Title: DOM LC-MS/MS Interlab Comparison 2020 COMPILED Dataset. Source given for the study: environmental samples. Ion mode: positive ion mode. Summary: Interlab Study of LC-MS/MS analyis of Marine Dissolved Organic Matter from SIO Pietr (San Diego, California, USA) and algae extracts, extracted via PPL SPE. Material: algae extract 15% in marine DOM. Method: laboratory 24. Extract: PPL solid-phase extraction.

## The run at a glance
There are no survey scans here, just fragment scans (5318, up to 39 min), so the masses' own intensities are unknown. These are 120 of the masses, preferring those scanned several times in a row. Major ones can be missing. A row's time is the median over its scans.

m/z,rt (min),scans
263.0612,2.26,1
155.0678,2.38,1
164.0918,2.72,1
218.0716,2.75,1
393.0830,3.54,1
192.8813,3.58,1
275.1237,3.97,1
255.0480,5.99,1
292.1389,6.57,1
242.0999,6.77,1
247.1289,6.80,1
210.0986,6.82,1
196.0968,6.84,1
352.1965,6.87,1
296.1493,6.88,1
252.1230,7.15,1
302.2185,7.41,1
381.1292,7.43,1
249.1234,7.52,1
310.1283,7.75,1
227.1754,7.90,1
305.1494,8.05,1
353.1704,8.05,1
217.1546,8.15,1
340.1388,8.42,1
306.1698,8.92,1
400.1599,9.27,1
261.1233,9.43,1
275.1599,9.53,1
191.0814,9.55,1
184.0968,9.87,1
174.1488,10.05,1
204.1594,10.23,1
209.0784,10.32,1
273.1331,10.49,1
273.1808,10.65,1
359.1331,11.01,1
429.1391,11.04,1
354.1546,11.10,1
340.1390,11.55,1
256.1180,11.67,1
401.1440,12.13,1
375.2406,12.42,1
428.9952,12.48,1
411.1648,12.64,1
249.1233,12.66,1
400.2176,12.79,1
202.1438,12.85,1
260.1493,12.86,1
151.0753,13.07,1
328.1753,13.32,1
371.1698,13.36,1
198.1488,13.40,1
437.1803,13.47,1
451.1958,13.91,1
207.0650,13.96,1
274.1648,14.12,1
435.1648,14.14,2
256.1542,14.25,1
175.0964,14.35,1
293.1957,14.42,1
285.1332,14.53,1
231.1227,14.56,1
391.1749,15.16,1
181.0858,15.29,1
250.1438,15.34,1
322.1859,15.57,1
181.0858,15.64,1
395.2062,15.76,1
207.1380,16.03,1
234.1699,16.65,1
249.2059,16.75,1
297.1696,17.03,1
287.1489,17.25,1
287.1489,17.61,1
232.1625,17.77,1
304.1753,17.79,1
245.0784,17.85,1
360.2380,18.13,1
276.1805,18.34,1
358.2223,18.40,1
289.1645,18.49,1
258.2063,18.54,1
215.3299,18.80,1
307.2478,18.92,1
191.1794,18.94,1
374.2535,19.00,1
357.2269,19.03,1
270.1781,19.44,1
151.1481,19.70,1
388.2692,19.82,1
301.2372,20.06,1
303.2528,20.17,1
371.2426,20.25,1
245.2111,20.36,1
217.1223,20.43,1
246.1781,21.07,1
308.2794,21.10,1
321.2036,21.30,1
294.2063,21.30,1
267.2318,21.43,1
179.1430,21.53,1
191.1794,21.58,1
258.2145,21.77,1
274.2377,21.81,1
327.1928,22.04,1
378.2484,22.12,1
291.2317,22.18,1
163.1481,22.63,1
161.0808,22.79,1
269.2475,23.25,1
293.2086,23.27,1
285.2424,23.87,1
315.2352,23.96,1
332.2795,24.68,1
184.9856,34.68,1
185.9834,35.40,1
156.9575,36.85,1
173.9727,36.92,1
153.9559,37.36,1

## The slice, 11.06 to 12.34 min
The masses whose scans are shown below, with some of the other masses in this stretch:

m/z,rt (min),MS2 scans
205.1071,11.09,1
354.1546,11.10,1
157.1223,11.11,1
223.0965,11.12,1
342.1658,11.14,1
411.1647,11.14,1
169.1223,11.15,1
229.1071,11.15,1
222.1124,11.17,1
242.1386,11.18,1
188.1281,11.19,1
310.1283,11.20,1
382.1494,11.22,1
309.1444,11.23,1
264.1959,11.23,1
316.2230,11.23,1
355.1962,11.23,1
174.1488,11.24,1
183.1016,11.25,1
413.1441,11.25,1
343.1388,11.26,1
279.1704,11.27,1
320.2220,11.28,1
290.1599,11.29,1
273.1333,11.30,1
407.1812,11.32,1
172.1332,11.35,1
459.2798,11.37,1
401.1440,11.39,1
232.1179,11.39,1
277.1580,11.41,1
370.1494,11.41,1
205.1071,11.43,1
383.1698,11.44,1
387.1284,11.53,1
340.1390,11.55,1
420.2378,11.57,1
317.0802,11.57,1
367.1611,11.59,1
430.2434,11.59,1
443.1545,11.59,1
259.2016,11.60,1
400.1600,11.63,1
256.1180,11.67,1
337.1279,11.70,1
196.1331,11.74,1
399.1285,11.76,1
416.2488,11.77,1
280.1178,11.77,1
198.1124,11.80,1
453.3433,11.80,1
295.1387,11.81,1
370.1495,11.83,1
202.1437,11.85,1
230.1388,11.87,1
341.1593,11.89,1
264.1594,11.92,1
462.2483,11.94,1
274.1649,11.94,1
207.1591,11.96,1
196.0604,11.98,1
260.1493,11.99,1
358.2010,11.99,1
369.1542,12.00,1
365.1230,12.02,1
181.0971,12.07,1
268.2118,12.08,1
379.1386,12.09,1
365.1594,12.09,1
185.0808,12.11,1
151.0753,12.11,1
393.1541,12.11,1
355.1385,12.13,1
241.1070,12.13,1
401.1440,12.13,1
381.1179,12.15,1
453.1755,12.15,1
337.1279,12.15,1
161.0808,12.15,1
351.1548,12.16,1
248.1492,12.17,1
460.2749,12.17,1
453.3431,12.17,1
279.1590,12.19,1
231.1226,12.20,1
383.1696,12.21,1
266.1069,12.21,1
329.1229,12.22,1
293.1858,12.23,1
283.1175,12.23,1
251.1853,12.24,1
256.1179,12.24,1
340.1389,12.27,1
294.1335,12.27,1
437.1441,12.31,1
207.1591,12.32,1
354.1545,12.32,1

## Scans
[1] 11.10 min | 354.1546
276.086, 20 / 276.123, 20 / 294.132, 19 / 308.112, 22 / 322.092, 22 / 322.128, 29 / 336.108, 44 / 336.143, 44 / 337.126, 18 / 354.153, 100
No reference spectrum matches. No formula scored well. Precursor loses CH4O to 322.128, C2H6O to 308.112.

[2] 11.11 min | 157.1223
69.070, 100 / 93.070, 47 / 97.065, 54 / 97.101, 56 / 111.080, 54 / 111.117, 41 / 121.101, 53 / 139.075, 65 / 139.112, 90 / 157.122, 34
C9H17O2+; most likely C9H16O2 as [M+H]+. No structure assigned. Confidence 0.94.
Chance of each structure for C9H16O2 [M+H]+:
- Hept-trans-2-en-1-yl acetate, CCCCC=CCOC(C)=O: 0.03
- hex-2-en-1-yl propanoate, CCCC=CCOC(=O)CC: 0.03
- Delta-nonalactone, CCCCC1CCCC(=O)O1: 0.03
- Allyl hexanoate, C=CCOC(=O)CCCCC: 0.03
- something else: 0.88
Peaks:
- 157.122 = C9H17O2+ precursor
- 139.112 = C9H15O+ (loss of H2O)
- 121.101 = C9H13+ (loss of 2 H2O)
- 111.117 = C8H15+ (loss of CH2O2)
- 111.080 = C7H11O+ (loss of C2H6O)
- 97.101 = C7H13+ (loss of C2H4O2)
- 97.065 = C6H9O+ (loss of C3H8O)
- 93.070 = C7H9+
- 69.070 = C5H9+ (loss of C4H8O2)

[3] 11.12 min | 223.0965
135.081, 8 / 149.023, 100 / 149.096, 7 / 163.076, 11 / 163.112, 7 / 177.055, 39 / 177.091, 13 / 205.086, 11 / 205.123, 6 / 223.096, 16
C12H15O4+; most likely C12H14O4 as [M+H]+. No structure assigned. Confidence 0.95.
Chance of each structure for C12H14O4 [M+H]+:
- Diethyl phthalate, CCOC(=O)c1ccccc1C(=O)OCC: 0.18
- something else: 0.82
Peaks:
- 223.096 = C12H15O4+ precursor
- 205.086 = C12H13O3+ (loss of H2O)
- 177.091 = C11H13O2+ (loss of CH2O2)
- 177.055 = C10H9O3+ (loss of C2H6O)
- 163.076 = C10H11O2+ (loss of C2H4O2)
- 149.096 = C10H13O+ (loss of C2H2O3)
- 149.023 = C8H5O3+ (loss of C4H10O)
- 135.081 = C9H11O+ (loss of C3H4O3)

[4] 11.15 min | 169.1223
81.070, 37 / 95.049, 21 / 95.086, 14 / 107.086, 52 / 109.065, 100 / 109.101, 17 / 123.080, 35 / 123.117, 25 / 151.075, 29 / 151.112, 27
C10H17O2+; most likely C10H16O2 as [M+H]+. No structure assigned. Confidence 0.94.
Chance of each structure for C10H16O2 [M+H]+:
- diosphenol, CC1=C(O)C(=O)C(C(C)C)CC1: 0.06
- Geranic acid, CC(C)=CCCC(C)=CC(=O)O: 0.05
- Massoia lactone, CCCCCC1CC=CC(=O)O1: 0.04
- something else: 0.85
Peaks:
- 151.112 = C10H15O+ (loss of H2O)
- 123.117 = C9H15+ (loss of CH2O2)
- 123.080 = C8H11O+ (loss of C2H6O)
- 109.101 = C8H13+ (loss of C2H4O2)
- 109.065 = C7H9O+ (loss of C3H8O)
- 107.086 = C8H11+ (loss of C2H6O2)
- 95.086 = C7H11+ (loss of C3H6O2)
- 95.049 = C6H7O+ (loss of C4H10O)
- 81.070 = C6H9+ (loss of C4H8O2)

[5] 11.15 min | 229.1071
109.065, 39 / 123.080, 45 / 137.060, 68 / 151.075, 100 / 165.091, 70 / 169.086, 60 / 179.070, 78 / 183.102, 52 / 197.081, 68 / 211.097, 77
C11H17O5+; most likely C11H16O5 as [M+H]+. No structure assigned. Confidence 0.97.
Peaks:
- 211.097 = C11H15O4+ (loss of H2O)
- 197.081 = C10H13O4+ (loss of CH4O)
- 183.102 = C10H15O3+ (loss of CH2O2)
- 179.070 = C10H11O3+
- 169.086 = C9H13O3+ (loss of C2H4O2)
- 165.091 = C10H13O2+ (loss of CH2O2 + H2O)
- 151.075 = C9H11O2+ (loss of C2H6O3)
- 137.060 = C8H9O2+ (loss of C3H8O3)
- 123.080 = C8H11O+
- 109.065 = C7H9O+

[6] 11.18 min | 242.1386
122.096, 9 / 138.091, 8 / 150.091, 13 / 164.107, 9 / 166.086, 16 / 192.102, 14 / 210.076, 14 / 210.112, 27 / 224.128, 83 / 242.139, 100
C12H20NO4+; most likely C12H19NO4 as [M+H]+. No structure assigned. Confidence 0.90.
Peaks:
- 242.139 = C12H20NO4+ precursor
- 224.128 = C12H18NO3+ (loss of H2O)
- 210.112 = C11H16NO3+ (loss of CH4O)
- 192.102 = C11H14NO2+
- 166.086 = C9H12NO2+ (loss of C3H8O2)
- 164.107 = C10H14NO+ (loss of C2H6O3)
- 150.091 = C9H12NO+ (loss of C3H8O3)
- 138.091 = C8H12NO+
- 122.096 = C8H12N+

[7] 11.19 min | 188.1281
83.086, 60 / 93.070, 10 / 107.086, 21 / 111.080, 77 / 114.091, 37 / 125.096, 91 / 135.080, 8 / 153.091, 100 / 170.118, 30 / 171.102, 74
The ion is C9H18NO3+. Confidence 1.00.
Peaks:
- 171.102 = C9H15O3+ (loss of NH3)
- 170.118 = C9H16NO2+ (loss of H2O)
- 153.091 = C9H13O2+ (loss of H2O + NH3)
- 135.080 = C9H11O+ (loss of 2 H2O + NH3)
- 125.096 = C8H13O+ (loss of CH5NO2)
- 111.080 = C7H11O+ (loss of C2H7NO2)
- 107.086 = C8H11+
- 93.070 = C7H9+
- 83.086 = C6H11+

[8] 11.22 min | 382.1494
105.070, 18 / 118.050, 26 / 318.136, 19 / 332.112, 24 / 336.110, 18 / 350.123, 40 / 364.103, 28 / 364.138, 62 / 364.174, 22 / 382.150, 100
C18H24NO8+; most likely C18H23NO8 as [M+H]+. No structure assigned.

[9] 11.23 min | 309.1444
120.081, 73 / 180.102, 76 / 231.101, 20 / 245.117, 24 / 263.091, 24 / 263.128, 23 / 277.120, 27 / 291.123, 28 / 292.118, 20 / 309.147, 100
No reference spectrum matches. No formula scored well. Precursor loses NH3 to 292.118, CH4O to 277.120, C5H7NO3 to 180.102. By mass alone: 120.081 C8H10N+. Possible markers: 120.081 (phenylalanine immonium).

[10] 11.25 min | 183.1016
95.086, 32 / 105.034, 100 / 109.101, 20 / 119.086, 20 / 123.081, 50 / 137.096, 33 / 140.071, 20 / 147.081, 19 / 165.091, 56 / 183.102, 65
C10H15O3+; most likely C10H14O3 as [M+H]+. No structure assigned. Confidence 0.72.
Peaks:
- 183.102 = C10H15O3+ precursor
- 165.091 = C10H13O2+ (loss of H2O)
- 147.081 = C10H11O+ (loss of 2 H2O)
- 137.096 = C9H13O+ (loss of CH2O2)
- 123.081 = C8H11O+ (loss of C2H4O2)
- 119.086 = C9H11+ (loss of CH2O2 + H2O)
- 109.101 = C8H13+ (loss of C2H2O3)
- 105.034 = C7H5O+
- 95.086 = C7H11+ (loss of C3H4O3)

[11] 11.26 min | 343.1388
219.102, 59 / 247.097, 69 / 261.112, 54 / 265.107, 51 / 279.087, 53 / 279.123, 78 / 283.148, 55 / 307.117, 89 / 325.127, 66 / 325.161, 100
C16H23O8+; most likely C16H22O8 as [M+H]+. No structure assigned. Confidence 0.93.
Peaks:
- 307.117 = C16H19O6+ (loss of 2 H2O)
- 279.123 = C15H19O5+ (loss of CH2O2 + H2O)
- 279.087 = C14H15O6+
- 265.107 = C14H17O5+ (loss of C2H6O3)
- 261.112 = C15H17O4+
- 247.097 = C14H15O4+
- 219.102 = C13H15O3+

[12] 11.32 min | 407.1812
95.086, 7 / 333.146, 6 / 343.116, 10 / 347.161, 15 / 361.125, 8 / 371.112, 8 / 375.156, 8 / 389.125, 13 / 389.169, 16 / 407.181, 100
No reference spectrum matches. No formula scored well. Precursor loses CH4O to 375.156, C2H4O2 to 347.161. By mass alone: 95.086 C7H11+.

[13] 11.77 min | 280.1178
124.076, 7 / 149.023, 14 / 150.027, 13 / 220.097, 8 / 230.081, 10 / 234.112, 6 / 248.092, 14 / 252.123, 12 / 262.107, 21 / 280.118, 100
Ion formula probably C14H18NO5+. The call may need more than this one scan. Confidence 0.78.
Peaks:
- 280.118 = C14H18NO5+ precursor
- 262.107 = C14H16NO4+ (loss of H2O)
- 252.123 = C13H18NO4+ (loss of CO)
- 248.092 = C13H14NO4+ (loss of CH4O)
- 230.081 = C13H12NO3+
- 220.097 = C12H14NO3+ (loss of C2H4O2)
- 149.023 = C8H5O3+
- 124.076 = C7H10NO+

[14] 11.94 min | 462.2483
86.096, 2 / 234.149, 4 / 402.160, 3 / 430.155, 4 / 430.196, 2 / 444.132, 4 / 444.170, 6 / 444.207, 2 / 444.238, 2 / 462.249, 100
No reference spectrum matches. No formula scored well. Precursor loses H2O to 444.238. By mass alone: 86.096 C5H12N+. Possible markers: 86.096 (leucine or isoleucine immonium).

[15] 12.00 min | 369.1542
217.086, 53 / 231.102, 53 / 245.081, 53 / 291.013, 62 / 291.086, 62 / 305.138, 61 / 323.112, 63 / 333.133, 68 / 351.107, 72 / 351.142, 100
C18H25O8+; most likely C18H24O8 as [M+H]+. No structure assigned. Confidence 0.93.
Peaks:
- 333.133 = C18H21O6+ (loss of 2 H2O)
- 323.112 = C16H19O7+ (loss of C2H6O)
- 305.138 = C17H21O5+ (loss of CH2O2 + H2O)
- 291.086 = C15H15O6+
- 231.102 = C14H15O3+
- 217.086 = C13H13O3+

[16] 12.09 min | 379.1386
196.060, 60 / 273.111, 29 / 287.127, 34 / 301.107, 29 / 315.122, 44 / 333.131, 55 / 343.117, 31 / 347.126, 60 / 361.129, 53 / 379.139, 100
C19H23O8+; most likely C19H22O8 as [M+H]+. No structure assigned. A better scan would help confirm this. Confidence 0.76.
Peaks:
- 379.139 = C19H23O8+ precursor
- 361.129 = C19H21O7+ (loss of H2O)
- 343.117 = C19H19O6+ (loss of 2 H2O)
- 315.122 = C18H19O5+ (loss of CH2O2 + H2O)
- 301.107 = C17H17O5+ (loss of C2H6O3)
- 287.127 = C17H19O4+ (loss of C2H4O4)
- 273.111 = C16H17O4+

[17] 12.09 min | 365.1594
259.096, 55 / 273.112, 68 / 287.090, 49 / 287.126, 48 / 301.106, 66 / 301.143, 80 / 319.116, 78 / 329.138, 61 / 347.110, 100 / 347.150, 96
C19H25O7+; most likely C19H24O7 as [M+H]+. No structure assigned. Confidence 0.93.
Peaks:
- 347.150 = C19H23O6+ (loss of H2O)
- 329.138 = C19H21O5+ (loss of 2 H2O)
- 301.143 = C18H21O4+ (loss of CH2O2 + H2O)
- 273.112 = C16H17O4+ (loss of C3H8O3)
- 259.096 = C15H15O4+

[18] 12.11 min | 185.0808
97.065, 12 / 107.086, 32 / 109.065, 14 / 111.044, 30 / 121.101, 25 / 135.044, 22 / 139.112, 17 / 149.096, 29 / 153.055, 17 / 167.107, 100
The ion is C9H13O4+.

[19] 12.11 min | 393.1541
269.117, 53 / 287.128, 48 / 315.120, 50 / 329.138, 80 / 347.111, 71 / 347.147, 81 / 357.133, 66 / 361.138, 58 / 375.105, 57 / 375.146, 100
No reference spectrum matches. No formula scored well. Precursor loses 2 H2O to 357.133, CH2O2 + H2O to 329.138.

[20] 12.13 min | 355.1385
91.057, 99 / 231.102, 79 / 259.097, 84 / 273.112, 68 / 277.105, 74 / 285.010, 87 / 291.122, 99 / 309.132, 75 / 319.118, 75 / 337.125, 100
C17H23O8+; most likely C17H22O8 as [M+H]+. No structure assigned. Confidence 0.95.
Peaks:
- 319.118 = C17H19O6+ (loss of 2 H2O)
- 291.122 = C16H19O5+ (loss of CH2O2 + H2O)
- 273.112 = C16H17O4+
- 259.097 = C15H15O4+
- 231.102 = C14H15O3+

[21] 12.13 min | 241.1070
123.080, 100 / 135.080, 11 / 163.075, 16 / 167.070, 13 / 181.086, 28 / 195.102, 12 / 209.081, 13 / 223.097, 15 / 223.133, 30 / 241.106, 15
C12H17O5+; most likely C12H16O5 as [M+H]+. No structure assigned. Confidence 0.82.
Peaks:
- 241.106 = C12H17O5+ precursor
- 223.097 = C12H15O4+ (loss of H2O)
- 209.081 = C11H13O4+ (loss of CH4O)
- 195.102 = C11H15O3+ (loss of CH2O2)
- 181.086 = C10H13O3+ (loss of C2H4O2)
- 167.070 = C9H11O3+ (loss of C3H6O2)
- 163.075 = C10H11O2+ (loss of C2H6O3)
- 135.080 = C9H11O+
- 123.080 = C8H11O+

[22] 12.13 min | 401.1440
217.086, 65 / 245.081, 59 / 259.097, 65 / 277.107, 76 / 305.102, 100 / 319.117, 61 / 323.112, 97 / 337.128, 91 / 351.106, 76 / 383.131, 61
C18H25O10+; most likely C18H24O10 as [M+H]+. No structure assigned. Confidence 0.87.
Peaks:
- 337.128 = C17H21O7+ (loss of CH2O2 + H2O)
- 305.102 = C16H17O6+
- 277.107 = C15H17O5+
- 259.097 = C15H15O4+
- 217.086 = C13H13O3+

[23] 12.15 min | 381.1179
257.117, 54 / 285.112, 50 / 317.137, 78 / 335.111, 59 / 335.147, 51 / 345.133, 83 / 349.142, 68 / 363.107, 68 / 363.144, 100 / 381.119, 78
Ion formula probably C18H21O9+. Confidence 0.64.
Peaks:
- 381.119 = C18H21O9+ precursor
- 363.107 = C18H19O8+ (loss of H2O)
- 285.112 = C17H17O4+ (loss of CH4O5)
- 257.117 = C16H17O3+

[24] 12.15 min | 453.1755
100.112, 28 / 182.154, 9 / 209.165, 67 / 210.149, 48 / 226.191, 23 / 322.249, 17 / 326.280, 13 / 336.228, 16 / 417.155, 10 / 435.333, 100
Ion formula probably C22H29O10+. A better scan would help confirm this.

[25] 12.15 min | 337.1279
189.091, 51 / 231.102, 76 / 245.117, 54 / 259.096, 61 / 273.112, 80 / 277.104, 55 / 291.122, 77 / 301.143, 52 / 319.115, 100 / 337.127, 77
The ion is C17H21O7+. Confidence 0.99.
Peaks:
- 337.127 = C17H21O7+ precursor
- 273.112 = C16H17O4+ (loss of CH2O2 + H2O)
- 259.096 = C15H15O4+ (loss of C2H6O3)
- 245.117 = C15H17O3+ (loss of C2H4O4)
- 231.102 = C14H15O3+
- 189.091 = C12H13O2+

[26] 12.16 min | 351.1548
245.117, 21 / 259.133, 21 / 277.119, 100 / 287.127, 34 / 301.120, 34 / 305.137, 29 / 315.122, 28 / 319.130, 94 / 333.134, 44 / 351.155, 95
Ion formula probably C17H23N2O6+. The call may need more than this one scan. Confidence 0.63.
Peaks:
- 351.155 = C17H23N2O6+ precursor
- 319.130 = C16H19N2O5+ (loss of CH4O)
- 277.119 = C14H17N2O4+ (loss of C3H6O2)
- 259.133 = C16H19O3+ (loss of CH4N2O3)
- 245.117 = C15H17O3+

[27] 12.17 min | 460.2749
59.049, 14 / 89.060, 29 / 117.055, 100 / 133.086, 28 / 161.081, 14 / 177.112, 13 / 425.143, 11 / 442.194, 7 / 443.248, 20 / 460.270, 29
[M+NH4]+ of C19H38O11, probably COC(=O)COCCOCCOCCOCCOCCOCCOCCOCCO. Confidence 0.70. Class: Carboxylic acids and derivatives.
Chance of each structure for C19H38O11 [M+NH4]+:
- COC(=O)COCCOCCOCCOCCOCCOCCOCCOCCO: 0.70
- O=C(O)CCOCCOCCOCCOCCOCCOCCOCCOCCO: 0.05
- something else: 0.25
Peaks:
- 460.270 = C19H42NO11+ precursor
- 443.248 = C19H39O11+ (loss of NH3)
- 177.112 = C8H17O4+
- 161.081 = C7H13O4+
- 133.086 = C6H13O3+
- 117.055 = C5H9O3+
- 89.060 = C4H9O2+
- 59.049 = C3H7O+

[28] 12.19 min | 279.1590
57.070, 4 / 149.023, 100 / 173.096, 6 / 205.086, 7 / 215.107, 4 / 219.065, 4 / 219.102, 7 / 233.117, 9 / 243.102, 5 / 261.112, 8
Likely Dibutyl phthalate, CCCCOC(=O)c1ccccc1C(=O)OCCCC or a close isomer (C16H22O4, [M+H]+). Confidence 0.77. Class: Benzene and substituted derivatives.
Peaks:
- 233.117 = C14H17O3+ (loss of C2H6O)
- 219.102 = C13H15O3+ (loss of C3H8O)
- 215.107 = C14H15O2+
- 205.086 = C12H13O3+ (loss of C4H10O)
- 173.096 = C12H13O+
- 149.023 = C8H5O3+
- 57.070 = C4H9+

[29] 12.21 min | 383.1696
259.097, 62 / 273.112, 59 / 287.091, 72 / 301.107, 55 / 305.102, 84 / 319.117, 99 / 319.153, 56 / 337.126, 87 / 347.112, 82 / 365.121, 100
C19H27O8+; most likely C19H26O8 as [M+H]+. No structure assigned. Confidence 0.91.
Peaks:
- 319.117 = C17H19O6+
- 305.102 = C16H17O6+
- 301.107 = C17H17O5+
- 287.091 = C16H15O5+
- 273.112 = C16H17O4+

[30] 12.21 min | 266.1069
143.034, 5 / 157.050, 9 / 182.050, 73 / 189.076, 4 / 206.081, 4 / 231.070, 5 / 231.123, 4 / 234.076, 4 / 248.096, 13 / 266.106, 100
Ion formula probably C11H16N5OS+. The call may need more than this one scan. Confidence 0.70.
Chance of each structure for C11H15N5OS [M+H]+:
- CSc1nc(NCC=C(C)CO)c2[nH]cnc2n1: 0.44
- something else: 0.56
Peaks:
- 266.106 = C11H16N5OS+ precursor
- 248.096 = C11H14N5S+ (loss of H2O)
- 231.070 = C11H11N4S+ (loss of H2O + NH3)
- 182.050 = C6H8N5S+ (loss of C5H8O)

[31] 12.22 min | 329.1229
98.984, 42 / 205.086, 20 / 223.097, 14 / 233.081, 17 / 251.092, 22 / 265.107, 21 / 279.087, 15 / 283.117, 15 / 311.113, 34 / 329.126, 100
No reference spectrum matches. No formula scored well. Precursor loses H2O to 311.113, CH2O2 to 283.117, CH2O2 + H2O to 265.107.

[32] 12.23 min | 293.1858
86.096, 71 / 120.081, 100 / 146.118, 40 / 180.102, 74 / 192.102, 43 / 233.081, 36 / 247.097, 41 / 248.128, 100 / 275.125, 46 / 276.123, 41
[M+H]+ of C16H24N2O3; a weak lead is COC(=O)C(Cc1ccccc1)NC(=O)C(N)CC(C)C or something close to it. Confidence 0.51.
Chance of each structure for C16H24N2O3 [M+H]+:
- COC(=O)C(Cc1ccccc1)NC(=O)C(N)CC(C)C: 0.23
- something else: 0.77
Peaks:
- 248.128 = C14H18NO3+ (loss of C2H7N)
- 192.102 = C11H14NO2+
- 180.102 = C10H14NO2+
- 146.118 = C7H16NO2+
- 120.081 = C8H10N+
- 86.096 = C5H12N+

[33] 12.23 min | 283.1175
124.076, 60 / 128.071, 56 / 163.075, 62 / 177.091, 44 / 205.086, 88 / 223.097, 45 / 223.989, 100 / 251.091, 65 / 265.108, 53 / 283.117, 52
Ion formula probably C14H19O6+. Confidence 0.84.
Peaks:
- 283.117 = C14H19O6+ precursor
- 265.108 = C14H17O5+ (loss of H2O)
- 251.091 = C13H15O5+ (loss of CH4O)
- 223.097 = C12H15O4+ (loss of C2H4O2)
- 205.086 = C12H13O3+ (loss of C2H6O3)
- 177.091 = C11H13O2+
- 163.075 = C10H11O2+

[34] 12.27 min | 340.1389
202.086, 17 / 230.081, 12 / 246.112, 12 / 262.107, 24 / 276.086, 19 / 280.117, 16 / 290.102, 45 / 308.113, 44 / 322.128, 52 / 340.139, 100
C16H22NO7+; most likely C16H21NO7 as [M+H]+. No structure assigned. Confidence 0.90.
Peaks:
- 340.139 = C16H22NO7+ precursor
- 322.128 = C16H20NO6+ (loss of H2O)
- 308.113 = C15H18NO6+ (loss of CH4O)
- 290.102 = C15H16NO5+
- 280.117 = C14H18NO5+ (loss of C2H4O2)
- 246.112 = C14H16NO3+ (loss of C2H6O4)
- 230.081 = C13H12NO3+
- 202.086 = C12H12NO2+

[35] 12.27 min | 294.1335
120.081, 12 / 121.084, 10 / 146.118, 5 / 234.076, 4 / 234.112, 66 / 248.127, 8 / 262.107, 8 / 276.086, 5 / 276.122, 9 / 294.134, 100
C15H20NO5+; most likely C15H19NO5 as [M+H]+. No structure assigned. Confidence 0.72.
Peaks:
- 294.134 = C15H20NO5+ precursor
- 262.107 = C14H16NO4+ (loss of CH4O)
- 234.112 = C13H16NO3+ (loss of C2H4O2)
- 234.076 = C12H12NO4+ (loss of C3H8O)
- 146.118 = C7H16NO2+
- 120.081 = C8H10N+

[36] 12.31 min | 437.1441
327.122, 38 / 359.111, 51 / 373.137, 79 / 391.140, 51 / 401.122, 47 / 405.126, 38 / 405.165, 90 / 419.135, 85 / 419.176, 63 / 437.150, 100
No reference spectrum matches. No formula scored well. Precursor loses H2O to 419.135, 2 H2O to 401.122, CH2O2 to 391.140.

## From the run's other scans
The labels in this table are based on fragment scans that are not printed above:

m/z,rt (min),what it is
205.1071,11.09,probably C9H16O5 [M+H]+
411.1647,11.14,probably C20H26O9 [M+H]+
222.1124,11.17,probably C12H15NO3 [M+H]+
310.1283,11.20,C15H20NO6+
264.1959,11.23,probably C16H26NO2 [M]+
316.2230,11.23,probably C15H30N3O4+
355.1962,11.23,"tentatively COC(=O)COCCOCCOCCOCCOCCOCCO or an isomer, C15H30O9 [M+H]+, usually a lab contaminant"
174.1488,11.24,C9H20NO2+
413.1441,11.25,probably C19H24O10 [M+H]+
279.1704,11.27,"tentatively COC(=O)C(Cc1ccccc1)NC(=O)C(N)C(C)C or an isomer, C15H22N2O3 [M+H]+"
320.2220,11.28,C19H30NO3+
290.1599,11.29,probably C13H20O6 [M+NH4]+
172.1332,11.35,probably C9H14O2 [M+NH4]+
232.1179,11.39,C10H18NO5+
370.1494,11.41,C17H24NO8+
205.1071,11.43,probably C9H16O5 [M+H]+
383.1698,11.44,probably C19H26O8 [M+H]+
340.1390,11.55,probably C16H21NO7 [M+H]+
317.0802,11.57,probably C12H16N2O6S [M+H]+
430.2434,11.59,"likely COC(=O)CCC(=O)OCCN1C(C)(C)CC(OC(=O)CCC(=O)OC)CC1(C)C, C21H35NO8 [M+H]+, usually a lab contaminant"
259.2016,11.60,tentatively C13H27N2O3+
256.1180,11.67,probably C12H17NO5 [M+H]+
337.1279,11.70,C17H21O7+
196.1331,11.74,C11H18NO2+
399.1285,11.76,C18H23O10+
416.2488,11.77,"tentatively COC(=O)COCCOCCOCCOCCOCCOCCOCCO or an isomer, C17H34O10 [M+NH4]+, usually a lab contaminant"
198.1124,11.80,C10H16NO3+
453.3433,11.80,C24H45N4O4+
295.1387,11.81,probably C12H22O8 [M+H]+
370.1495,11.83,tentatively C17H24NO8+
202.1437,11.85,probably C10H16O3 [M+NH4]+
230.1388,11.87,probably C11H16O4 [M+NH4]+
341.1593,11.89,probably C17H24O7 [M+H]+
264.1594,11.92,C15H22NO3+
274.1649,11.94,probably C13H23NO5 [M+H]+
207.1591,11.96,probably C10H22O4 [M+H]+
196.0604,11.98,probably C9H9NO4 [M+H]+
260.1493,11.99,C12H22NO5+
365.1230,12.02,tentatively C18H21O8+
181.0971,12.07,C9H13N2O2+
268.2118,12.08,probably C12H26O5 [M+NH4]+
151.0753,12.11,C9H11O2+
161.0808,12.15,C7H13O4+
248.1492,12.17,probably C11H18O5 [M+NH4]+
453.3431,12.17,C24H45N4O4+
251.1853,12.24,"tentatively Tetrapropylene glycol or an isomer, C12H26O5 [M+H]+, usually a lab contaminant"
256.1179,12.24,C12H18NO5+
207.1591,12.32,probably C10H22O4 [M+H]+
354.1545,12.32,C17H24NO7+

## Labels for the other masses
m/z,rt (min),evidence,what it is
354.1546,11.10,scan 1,unknown
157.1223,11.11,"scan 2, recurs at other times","probably C9H16O2 [M+H]+ (perhaps background, or a peak's tail)"
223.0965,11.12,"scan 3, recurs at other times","probably C12H14O4 [M+H]+ (perhaps background, or a peak's tail)"
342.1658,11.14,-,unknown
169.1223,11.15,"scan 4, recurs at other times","probably C10H16O2 [M+H]+ (perhaps background, or a peak's tail)"
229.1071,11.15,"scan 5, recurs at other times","probably C11H16O5 [M+H]+ (perhaps background, or a peak's tail)"
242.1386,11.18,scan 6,probably C12H19NO4 [M+H]+
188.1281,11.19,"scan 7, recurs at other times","C9H18NO3+ (perhaps background, or a peak's tail)"
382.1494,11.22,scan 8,probably C18H23NO8 [M+H]+
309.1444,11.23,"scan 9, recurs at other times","unknown (perhaps background, or a peak's tail)"
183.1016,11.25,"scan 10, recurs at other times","probably C10H14O3 [M+H]+ (perhaps background, or a peak's tail)"
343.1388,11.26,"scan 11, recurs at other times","probably C16H22O8 [M+H]+ (perhaps background, or a peak's tail)"
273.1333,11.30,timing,probably [M+H]+ of the molecule that gives 290.1599 (C13H20O6)
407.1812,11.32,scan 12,unknown
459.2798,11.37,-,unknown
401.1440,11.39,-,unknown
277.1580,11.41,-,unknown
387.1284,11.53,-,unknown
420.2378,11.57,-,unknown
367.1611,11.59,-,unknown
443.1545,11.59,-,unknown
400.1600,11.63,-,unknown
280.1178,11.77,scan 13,tentatively C14H18NO5+
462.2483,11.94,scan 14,unknown
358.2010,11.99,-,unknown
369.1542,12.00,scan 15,probably C18H24O8 [M+H]+
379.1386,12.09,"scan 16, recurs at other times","probably C19H22O8 [M+H]+ (perhaps background, or a peak's tail)"
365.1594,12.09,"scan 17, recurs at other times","probably C19H24O7 [M+H]+ (perhaps background, or a peak's tail)"
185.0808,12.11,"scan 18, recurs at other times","probably C9H13O4+ (perhaps background, or a peak's tail)"
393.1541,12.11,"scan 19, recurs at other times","unknown (perhaps background, or a peak's tail)"
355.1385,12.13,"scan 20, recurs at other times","probably C17H22O8 [M+H]+ (perhaps background, or a peak's tail)"
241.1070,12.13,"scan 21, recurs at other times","probably C12H16O5 [M+H]+ (perhaps background, or a peak's tail)"
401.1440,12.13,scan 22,probably C18H24O10 [M+H]+
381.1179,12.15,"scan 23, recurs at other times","tentatively C18H21O9+ (perhaps background, or a peak's tail)"
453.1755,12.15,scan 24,tentatively C22H29O10+
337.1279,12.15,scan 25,C17H21O7+
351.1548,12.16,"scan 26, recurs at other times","tentatively C17H23N2O6+ (perhaps background, or a peak's tail)"
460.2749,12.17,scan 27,"likely COC(=O)COCCOCCOCCOCCOCCOCCOCCOCCO, C19H38O11 [M+NH4]+, usually a lab contaminant"
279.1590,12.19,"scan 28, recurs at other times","likely Dibutyl phthalate or an isomer, C16H22O4 [M+H]+, usually a lab contaminant (perhaps background, or a peak's tail)"
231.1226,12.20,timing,probably [M+H]+ of the molecule that gives 248.1492 (C11H18O5)
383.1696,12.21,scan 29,probably C19H26O8 [M+H]+
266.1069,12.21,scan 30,tentatively C11H16N5OS+
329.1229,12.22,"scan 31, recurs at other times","unknown (perhaps background, or a peak's tail)"
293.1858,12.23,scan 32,"tentatively COC(=O)C(Cc1ccccc1)NC(=O)C(N)CC(C)C or an isomer, C16H24N2O3 [M+H]+"
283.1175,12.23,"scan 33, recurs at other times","tentatively C14H19O6+ (perhaps background, or a peak's tail)"
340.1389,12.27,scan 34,probably C16H21NO7 [M+H]+
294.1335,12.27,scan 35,probably C15H19NO5 [M+H]+
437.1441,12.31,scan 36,unknown

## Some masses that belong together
- At 11.29 min, 2 masses probably come from one molecule, C13H20O6: 290.1599 [M+NH4]+ and 273.1333 [M+H]+.
- At 12.17 min, 2 masses probably come from one molecule, C11H18O5: 248.1492 [M+NH4]+ and 231.1226 [M+H]+.